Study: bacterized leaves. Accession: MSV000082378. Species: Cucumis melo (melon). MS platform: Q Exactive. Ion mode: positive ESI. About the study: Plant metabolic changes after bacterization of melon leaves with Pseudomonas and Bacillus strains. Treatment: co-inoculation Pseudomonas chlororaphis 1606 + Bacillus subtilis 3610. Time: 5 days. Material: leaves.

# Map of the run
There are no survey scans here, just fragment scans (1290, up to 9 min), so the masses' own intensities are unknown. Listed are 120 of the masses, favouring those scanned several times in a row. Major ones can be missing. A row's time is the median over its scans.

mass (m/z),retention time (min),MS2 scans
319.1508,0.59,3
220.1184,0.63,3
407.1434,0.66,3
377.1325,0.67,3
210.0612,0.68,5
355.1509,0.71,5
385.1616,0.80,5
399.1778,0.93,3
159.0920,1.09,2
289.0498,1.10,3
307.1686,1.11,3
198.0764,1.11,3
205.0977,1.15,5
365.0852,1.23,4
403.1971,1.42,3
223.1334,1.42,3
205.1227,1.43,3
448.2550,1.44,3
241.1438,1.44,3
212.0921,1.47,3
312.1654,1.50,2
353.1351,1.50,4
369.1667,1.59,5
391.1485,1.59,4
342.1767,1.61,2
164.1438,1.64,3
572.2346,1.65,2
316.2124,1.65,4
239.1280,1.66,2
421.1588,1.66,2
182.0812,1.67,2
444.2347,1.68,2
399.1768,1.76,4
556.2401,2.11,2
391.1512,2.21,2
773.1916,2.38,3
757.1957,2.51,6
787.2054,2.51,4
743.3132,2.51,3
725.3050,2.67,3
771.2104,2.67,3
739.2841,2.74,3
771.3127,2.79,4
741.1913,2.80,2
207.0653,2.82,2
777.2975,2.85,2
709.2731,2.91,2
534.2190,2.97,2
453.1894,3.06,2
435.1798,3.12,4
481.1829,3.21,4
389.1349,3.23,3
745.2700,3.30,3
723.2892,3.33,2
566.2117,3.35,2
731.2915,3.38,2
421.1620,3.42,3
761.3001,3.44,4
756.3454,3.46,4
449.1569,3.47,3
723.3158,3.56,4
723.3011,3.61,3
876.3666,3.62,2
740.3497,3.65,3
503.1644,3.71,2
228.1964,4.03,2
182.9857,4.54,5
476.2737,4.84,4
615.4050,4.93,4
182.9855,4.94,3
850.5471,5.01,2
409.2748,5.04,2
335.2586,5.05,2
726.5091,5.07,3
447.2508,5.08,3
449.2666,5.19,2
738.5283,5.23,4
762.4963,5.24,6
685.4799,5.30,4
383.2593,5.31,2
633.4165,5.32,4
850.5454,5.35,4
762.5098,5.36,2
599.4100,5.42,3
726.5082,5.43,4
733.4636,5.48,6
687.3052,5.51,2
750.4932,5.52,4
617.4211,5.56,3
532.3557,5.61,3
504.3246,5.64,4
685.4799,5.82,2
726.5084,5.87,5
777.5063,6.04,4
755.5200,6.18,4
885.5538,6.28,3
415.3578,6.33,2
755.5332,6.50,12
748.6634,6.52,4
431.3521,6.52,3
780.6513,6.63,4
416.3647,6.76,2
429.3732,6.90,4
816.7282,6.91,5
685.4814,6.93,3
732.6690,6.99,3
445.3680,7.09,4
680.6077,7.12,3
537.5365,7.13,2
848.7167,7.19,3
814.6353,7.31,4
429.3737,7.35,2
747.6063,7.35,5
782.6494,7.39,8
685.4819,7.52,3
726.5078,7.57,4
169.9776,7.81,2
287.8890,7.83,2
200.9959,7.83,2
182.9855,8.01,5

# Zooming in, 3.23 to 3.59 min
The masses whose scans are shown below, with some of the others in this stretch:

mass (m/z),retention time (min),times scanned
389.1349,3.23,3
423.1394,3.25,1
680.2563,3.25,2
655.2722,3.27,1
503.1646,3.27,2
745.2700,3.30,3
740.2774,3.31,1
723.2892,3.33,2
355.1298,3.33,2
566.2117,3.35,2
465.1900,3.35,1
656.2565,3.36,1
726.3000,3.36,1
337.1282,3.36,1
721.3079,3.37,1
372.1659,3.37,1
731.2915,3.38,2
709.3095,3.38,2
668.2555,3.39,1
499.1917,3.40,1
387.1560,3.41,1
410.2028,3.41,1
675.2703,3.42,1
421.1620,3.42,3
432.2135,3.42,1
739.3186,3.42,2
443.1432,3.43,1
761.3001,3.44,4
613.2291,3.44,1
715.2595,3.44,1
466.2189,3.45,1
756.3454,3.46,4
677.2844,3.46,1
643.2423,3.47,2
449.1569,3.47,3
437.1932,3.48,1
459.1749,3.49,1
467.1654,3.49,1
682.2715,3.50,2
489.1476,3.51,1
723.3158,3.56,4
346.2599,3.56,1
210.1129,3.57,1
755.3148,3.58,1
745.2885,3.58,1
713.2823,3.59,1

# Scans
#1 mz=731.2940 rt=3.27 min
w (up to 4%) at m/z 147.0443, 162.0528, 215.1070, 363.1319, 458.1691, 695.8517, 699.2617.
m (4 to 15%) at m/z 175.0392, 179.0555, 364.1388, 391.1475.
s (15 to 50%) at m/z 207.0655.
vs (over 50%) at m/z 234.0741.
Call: Ranked ion formulas (unconfirmed): C38H43N4O11+, score 0.10. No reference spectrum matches.

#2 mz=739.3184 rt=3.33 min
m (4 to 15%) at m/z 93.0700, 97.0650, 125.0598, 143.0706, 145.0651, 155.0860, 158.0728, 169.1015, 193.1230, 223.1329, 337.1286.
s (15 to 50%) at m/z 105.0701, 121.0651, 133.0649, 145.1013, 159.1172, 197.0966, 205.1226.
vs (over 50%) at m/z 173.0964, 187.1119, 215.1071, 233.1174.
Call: Ion formula probably C36H51O16+. This ion alone may not settle the call.
Fragment ions:
- 337.1286 = C17H21O7+
- 233.1174 = C14H17O3+
- 223.1329 = C13H19O3+
- 215.1071 = C14H15O2+
- 205.1226 = C13H17O2+
- 197.0966 = C14H13O+
- 193.1230 = C12H17O2+
- 187.1119 = C13H15O+
- 173.0964 = C12H13O+
- 169.1015 = C13H13+
- 159.1172 = C12H15+
- 155.0860 = C12H11+
- 145.1013 = C11H13+
- 145.0651 = C10H9O+
- 143.0706 = C7H11O3+
- 133.0649 = C9H9O+
- 125.0598 = C7H9O2+
- 121.0651 = C8H9O+
- 105.0701 = C8H9+
- 97.0650 = C6H9O+
- 93.0700 = C7H9+

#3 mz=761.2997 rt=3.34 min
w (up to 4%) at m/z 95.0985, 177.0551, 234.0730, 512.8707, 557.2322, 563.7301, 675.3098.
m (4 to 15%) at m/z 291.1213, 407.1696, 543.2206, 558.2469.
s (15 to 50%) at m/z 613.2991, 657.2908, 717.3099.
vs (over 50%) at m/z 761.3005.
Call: Ion C36H50NaO16+, likely [M+Na]+ of C36H50O16; structure open.
Fragment ions:
- 761.3005 = precursor
- 717.3099 = C35H50NaO14+ loss of CO2
- 558.2469 = C30H38O10+•
- 543.2206 = C27H36NaO10+
- 291.1213 = C14H20NaO5+
- 177.0551 = C10H9O3+

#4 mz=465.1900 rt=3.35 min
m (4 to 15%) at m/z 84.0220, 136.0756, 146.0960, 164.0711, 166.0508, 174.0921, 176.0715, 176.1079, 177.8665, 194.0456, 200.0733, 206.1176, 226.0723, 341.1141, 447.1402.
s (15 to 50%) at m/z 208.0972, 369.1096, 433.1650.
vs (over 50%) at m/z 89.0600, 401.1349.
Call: By mass alone: 146.0960 C10H12N+, 136.0756 C8H10NO+, 89.0600 C4H9O2+. Formula: undetermined. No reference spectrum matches.

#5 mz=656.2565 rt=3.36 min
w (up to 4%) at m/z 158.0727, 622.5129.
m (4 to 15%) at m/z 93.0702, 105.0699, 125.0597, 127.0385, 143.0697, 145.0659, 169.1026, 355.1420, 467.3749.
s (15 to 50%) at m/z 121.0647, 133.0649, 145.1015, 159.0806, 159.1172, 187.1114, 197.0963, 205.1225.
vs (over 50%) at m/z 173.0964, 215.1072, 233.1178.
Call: Ranked ion formulas (unconfirmed): C30H42NO15+, score 0.73. Top candidate: [M+NH4]+ of C30H38O15. If C30H42NO15+: assigned product ions: 233.1178 C14H17O3+, 215.1072 C14H15O2+, 205.1225 C13H17O2+, 197.0963 C14H13O+, 187.1114 C13H15O+, 173.0964 C12H13O+, 159.1172 C12H15+, 159.0806 C11H11O+, 145.1015 C11H13+, 145.0659 C10H9O+, 143.0697 C7H11O3+, 133.0649 C9H9O+, 127.0385 C6H7O3+, 125.0597 C7H9O2+, 121.0647 C8H9O+, 105.0699 C8H9+, 93.0702 C7H9+. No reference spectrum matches.

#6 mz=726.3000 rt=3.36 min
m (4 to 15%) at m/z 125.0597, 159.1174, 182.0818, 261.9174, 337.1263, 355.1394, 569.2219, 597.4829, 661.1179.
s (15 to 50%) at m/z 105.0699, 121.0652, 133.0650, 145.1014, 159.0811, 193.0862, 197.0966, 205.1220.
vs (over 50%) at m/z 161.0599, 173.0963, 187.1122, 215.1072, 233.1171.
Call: By mass alone: 159.1174 C12H15+, 145.1014 C11H13+, 121.0652 C8H9O+, 105.0699 C8H9+. Ranked ion formulas (unconfirmed): C34H48NO16+, score 0.20. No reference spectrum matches.

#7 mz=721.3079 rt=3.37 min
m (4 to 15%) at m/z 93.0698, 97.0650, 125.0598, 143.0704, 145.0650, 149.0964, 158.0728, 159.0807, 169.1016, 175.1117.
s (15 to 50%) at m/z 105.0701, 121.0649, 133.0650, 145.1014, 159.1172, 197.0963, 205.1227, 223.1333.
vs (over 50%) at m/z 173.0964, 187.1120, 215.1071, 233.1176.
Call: Ranked ion formulas (unconfirmed): C36H49O15+, score 0.82. Top candidate: [M+H]+ of C36H48O15. If C36H49O15+: peaks explained: 233.1176 C14H17O3+, 223.1333 C13H19O3+, 215.1071 C14H15O2+, 205.1227 C13H17O2+, 197.0963 C14H13O+, 187.1120 C13H15O+, 175.1117 C12H15O+, 173.0964 C12H13O+, 169.1016 C13H13+, 159.1172 C12H15+, 159.0807 C11H11O+, 149.0964 C10H13O+, 145.1014 C11H13+, 145.0650 C10H9O+, 143.0704 C7H11O3+, 133.0650 C9H9O+, 125.0598 C7H9O2+, 121.0649 C8H9O+, 105.0701 C8H9+, 97.0650 C6H9O+, 93.0698 C7H9+. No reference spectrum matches.

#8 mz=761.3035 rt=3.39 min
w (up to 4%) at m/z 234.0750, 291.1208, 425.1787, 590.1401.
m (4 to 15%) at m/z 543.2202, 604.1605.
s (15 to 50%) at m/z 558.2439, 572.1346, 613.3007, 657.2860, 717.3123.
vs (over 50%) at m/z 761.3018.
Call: Ion C36H50NaO16+, likely [M+Na]+ of C36H50O16; structure open.
Fragment ions:
- 761.3018 = precursor
- 717.3123 = C35H50NaO14+ loss of CO2
- 572.1346 = C22H29NaO16+•
- 558.2439 = C28H39NaO10+•
- 543.2202 = C27H36NaO10+
- 425.1787 = C19H30NaO9+
- 291.1208 = C14H20NaO5+

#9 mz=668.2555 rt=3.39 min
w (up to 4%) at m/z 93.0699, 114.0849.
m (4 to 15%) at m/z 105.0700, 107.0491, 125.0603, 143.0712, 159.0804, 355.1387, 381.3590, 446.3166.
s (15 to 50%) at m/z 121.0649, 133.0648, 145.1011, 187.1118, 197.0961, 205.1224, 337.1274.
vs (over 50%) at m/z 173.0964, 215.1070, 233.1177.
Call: Ion C31H42NO15+, likely [M+NH4]+ of C31H38O15; structure open.
Fragment ions:
- 355.1387 = C17H23O8+
- 337.1274 = C17H21O7+
- 233.1177 = C14H17O3+
- 215.1070 = C14H15O2+
- 205.1224 = C13H17O2+
- 197.0961 = C14H13O+
- 187.1118 = C13H15O+
- 173.0964 = C12H13O+
- 159.0804 = C11H11O+
- 145.1011 = C11H13+
- 143.0712 = C7H11O3+
- 133.0648 = C9H9O+
- 125.0603 = C7H9O2+
- 121.0649 = C8H9O+
- 107.0491 = C7H7O+
- 105.0700 = C8H9+

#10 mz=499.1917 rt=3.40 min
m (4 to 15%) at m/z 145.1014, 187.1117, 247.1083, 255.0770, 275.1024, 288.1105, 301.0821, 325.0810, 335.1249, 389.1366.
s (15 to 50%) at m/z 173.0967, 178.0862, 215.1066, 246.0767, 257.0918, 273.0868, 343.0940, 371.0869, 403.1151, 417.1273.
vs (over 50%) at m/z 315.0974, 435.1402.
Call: Reads as calcium adduct ion (CaC14H36N4O11Na+).

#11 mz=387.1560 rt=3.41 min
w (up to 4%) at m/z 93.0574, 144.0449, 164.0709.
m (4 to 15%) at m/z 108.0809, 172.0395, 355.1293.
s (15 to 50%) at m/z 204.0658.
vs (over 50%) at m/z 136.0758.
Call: Ion C20H23N2O6+, likely [M+H]+ of C20H22N2O6; structure open. This ion alone may not settle the call.
Fragment ions:
- 355.1293 = C19H19N2O5+ loss of CH4O
- 204.0658 = C11H10NO3+ loss of C9H13NO3
- 172.0395 = C10H6NO2+
- 136.0758 = C8H10NO+
- 108.0809 = C7H10N+

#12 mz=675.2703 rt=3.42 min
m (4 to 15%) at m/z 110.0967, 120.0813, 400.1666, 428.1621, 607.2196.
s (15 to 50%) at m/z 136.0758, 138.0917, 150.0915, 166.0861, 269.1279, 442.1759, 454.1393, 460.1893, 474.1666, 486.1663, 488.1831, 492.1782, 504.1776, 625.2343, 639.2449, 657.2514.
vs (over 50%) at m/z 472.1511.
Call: Ion C35H39N4O10+, likely [M+H]+ of C35H38N4O10; structure open. Likely class: Tetrapyrroles and derivatives.
Fragment ions:
- 639.2449 = C35H35N4O8+ loss of 2 H2O
- 607.2196 = C34H31N4O7+
- 504.1776 = C27H26N3O7+ loss of C8H13NO3
- 492.1782 = C26H26N3O7+ loss of C9H13NO3
- 488.1831 = C27H26N3O6+ loss of C8H13NO4
- 486.1663 = C27H24N3O6+ loss of C8H15NO4
- 474.1666 = C26H24N3O6+
- 472.1511 = C26H22N3O6+
- 454.1393 = C26H20N3O5+
- 442.1759 = C26H24N3O4+
- 428.1621 = C25H22N3O4+
- 400.1666 = C24H22N3O3+
- 269.1279 = C16H17N2O2+
- 166.0861 = C9H12NO2+
- 150.0915 = C9H12NO+
- 138.0917 = C8H12NO+
- 136.0758 = C8H10NO+
- 120.0813 = C8H10N+
- 110.0967 = C7H12N+

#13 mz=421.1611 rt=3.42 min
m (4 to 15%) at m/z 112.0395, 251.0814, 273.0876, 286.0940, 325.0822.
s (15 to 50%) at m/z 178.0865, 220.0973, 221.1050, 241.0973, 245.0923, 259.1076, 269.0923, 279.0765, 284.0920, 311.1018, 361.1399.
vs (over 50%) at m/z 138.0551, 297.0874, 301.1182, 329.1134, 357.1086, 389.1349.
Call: Reads as metal adduct ion.

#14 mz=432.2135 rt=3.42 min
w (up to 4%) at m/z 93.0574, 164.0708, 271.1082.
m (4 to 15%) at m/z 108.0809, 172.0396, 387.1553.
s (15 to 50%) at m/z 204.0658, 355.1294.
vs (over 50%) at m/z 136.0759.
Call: Ranked ion formulas (unconfirmed): C22H30N3O6+, score 0.76. Top candidate: [M+H]+ of C22H29N3O6. If C22H30N3O6+: fragment formulas: 387.1553 C20H23N2O6+, 355.1294 C19H19N2O5+, 204.0658 C11H10NO3+, 172.0396 C10H6NO2+, 136.0759 C8H10NO+, 108.0809 C7H10N+. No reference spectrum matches.

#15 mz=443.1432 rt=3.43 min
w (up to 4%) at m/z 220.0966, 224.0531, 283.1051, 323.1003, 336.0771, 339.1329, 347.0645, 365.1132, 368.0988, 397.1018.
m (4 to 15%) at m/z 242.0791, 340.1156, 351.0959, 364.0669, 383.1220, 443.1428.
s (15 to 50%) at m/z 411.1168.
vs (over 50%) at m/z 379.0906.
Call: Mass differences fit CH4O to 411.1168, C2H4O2 to 383.1220. Ranked ion formulas (unconfirmed): C20H24N2NaO8+, score 0.60. Top candidate: [M+Na]+ of C20H24N2O8. If C20H24N2NaO8+: assigned product ions: 411.1168 C19H20N2NaO7+, 383.1220 C18H20N2NaO6+, 351.0959 C17H16N2NaO5+, 340.1156 C17H19NNaO5+, 242.0791 C12H13NNaO3+. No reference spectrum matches.

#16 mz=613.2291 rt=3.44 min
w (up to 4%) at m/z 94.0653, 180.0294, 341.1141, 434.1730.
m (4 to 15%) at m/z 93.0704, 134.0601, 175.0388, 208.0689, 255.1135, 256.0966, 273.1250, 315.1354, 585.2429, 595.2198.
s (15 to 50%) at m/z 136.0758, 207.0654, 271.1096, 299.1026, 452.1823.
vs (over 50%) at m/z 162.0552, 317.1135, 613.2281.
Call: By mass alone: 136.0758 C8H10NO+, 93.0704 C7H9+. Formula: undetermined. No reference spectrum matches.

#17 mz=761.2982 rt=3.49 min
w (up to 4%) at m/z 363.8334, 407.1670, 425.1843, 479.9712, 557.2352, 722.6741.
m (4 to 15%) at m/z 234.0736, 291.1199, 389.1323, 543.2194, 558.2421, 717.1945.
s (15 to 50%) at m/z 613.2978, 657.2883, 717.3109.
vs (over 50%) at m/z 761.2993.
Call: Ion C36H50NaO16+, likely [M+Na]+ of C36H50O16; structure open.
Fragment ions:
- 761.2993 = precursor
- 717.3109 = C35H50NaO14+ loss of CO2
- 657.2883 = C33H46NaO12+ loss of C3H4O4
- 613.2978 = C32H46NaO10+ loss of C4H4O6
- 558.2421 = C28H39NaO10+•
- 557.2352 = C28H38NaO10+
- 543.2194 = C27H36NaO10+
- 407.1670 = C19H28NaO8+
- 389.1323 = C31H17+
- 291.1199 = C14H20NaO5+

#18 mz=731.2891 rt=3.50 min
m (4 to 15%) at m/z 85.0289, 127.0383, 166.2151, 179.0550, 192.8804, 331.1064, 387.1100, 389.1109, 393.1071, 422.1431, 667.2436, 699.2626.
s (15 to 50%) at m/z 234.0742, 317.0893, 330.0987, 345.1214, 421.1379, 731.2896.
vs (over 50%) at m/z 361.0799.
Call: Mass differences fit CH4O to 699.2626. By mass alone: 85.0289 C4H5O2+. Formula: undetermined. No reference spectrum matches.

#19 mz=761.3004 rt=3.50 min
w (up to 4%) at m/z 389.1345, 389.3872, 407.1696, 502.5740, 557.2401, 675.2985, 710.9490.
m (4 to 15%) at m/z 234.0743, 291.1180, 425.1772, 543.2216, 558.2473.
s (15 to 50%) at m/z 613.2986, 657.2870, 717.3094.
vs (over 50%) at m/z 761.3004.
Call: Ion C36H50NaO16+, likely [M+Na]+ of C36H50O16; structure open.
Fragment ions:
- 761.3004 = precursor
- 717.3094 = C35H50NaO14+ loss of CO2
- 675.2985 = C33H48NaO13+ loss of C3H2O3
- 657.2870 = C33H46NaO12+ loss of C3H4O4
- 613.2986 = C32H46NaO10+ loss of C4H4O6
- 558.2473 = C30H38O10+•
- 425.1772 = C19H30NaO9+
- 389.1345 = C31H17+
- 291.1180 = C23H15+

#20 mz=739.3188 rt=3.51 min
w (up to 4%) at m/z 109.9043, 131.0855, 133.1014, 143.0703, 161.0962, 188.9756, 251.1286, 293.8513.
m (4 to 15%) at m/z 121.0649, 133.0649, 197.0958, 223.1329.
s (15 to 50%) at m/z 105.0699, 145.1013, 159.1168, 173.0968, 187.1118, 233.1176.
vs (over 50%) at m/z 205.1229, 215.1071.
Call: Appears at about the same time as scan 3, and together they fit one molecule, C36H50O16, as [M+Na]+ there and [M+H]+ here. So this ion is probably C36H51O16+.
Fragment ions:
- 233.1176 = C14H17O3+
- 223.1329 = C13H19O3+
- 215.1071 = C14H15O2+
- 205.1229 = C13H17O2+
- 197.0958 = C14H13O+
- 187.1118 = C13H15O+
- 173.0968 = C12H13O+
- 159.1168 = C12H15+
- 145.1013 = C11H13+
- 133.0649 = C9H9O+
- 121.0649 = C8H9O+
- 105.0699 = C8H9+

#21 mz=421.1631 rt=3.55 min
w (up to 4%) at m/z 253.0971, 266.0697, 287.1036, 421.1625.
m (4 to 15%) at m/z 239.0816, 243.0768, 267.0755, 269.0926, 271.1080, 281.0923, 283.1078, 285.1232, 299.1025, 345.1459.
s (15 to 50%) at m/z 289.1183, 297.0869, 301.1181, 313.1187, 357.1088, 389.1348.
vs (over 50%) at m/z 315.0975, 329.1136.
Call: Formula: undetermined. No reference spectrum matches.

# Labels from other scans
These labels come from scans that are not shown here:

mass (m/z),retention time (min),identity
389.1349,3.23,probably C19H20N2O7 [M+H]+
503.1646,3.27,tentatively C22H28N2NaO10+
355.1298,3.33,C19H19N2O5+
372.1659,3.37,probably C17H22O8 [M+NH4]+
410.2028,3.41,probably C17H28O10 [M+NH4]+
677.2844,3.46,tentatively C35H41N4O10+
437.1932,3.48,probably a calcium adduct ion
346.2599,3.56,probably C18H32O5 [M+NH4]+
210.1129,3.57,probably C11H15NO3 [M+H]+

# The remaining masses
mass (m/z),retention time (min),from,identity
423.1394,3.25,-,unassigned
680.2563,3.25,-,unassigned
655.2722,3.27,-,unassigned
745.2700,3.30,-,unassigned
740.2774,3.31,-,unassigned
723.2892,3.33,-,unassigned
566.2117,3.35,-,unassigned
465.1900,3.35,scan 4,unassigned
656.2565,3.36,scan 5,unassigned
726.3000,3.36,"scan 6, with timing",probably [2M+NH4]+ of the molecule that gives 372.1659 (C17H22O8)
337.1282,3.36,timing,probably [M+H-H2O]+ of the molecule that gives 372.1659 (C17H22O8)
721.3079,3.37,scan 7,unassigned
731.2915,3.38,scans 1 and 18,unassigned
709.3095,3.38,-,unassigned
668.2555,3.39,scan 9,probably C31H38O15 [M+NH4]+
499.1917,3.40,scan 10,probably a calcium adduct ion
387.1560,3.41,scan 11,probably C20H22N2O6 [M+H]+
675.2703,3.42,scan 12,probably C35H38N4O10 [M+H]+
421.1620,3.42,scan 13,probably a metal adduct ion
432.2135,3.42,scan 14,unassigned
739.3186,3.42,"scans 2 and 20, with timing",probably [M+H]+ of the molecule that gives 761.3001 (C36H50O16)
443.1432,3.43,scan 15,unassigned
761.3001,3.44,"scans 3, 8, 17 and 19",probably C36H50O16 [M+Na]+
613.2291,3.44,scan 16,unassigned
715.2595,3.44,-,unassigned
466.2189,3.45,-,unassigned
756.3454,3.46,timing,probably [M+NH4]+ of the molecule that gives 761.3001 (C36H50O16)
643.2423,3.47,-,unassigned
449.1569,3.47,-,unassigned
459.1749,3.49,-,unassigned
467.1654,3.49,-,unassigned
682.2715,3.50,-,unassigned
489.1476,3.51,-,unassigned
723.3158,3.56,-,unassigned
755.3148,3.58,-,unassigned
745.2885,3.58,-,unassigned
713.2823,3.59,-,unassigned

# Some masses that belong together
- At 3.37 min, 3 masses probably come from one molecule, C17H22O8: 372.1659 [M+NH4]+, 337.1282 [M+H-H2O]+ and 726.3000 [2M+NH4]+.
- At 3.44 min, 3 masses probably come from one molecule, C36H50O16: 761.3001 [M+Na]+, 739.3186 [M+H]+ and 756.3454 [M+NH4]+.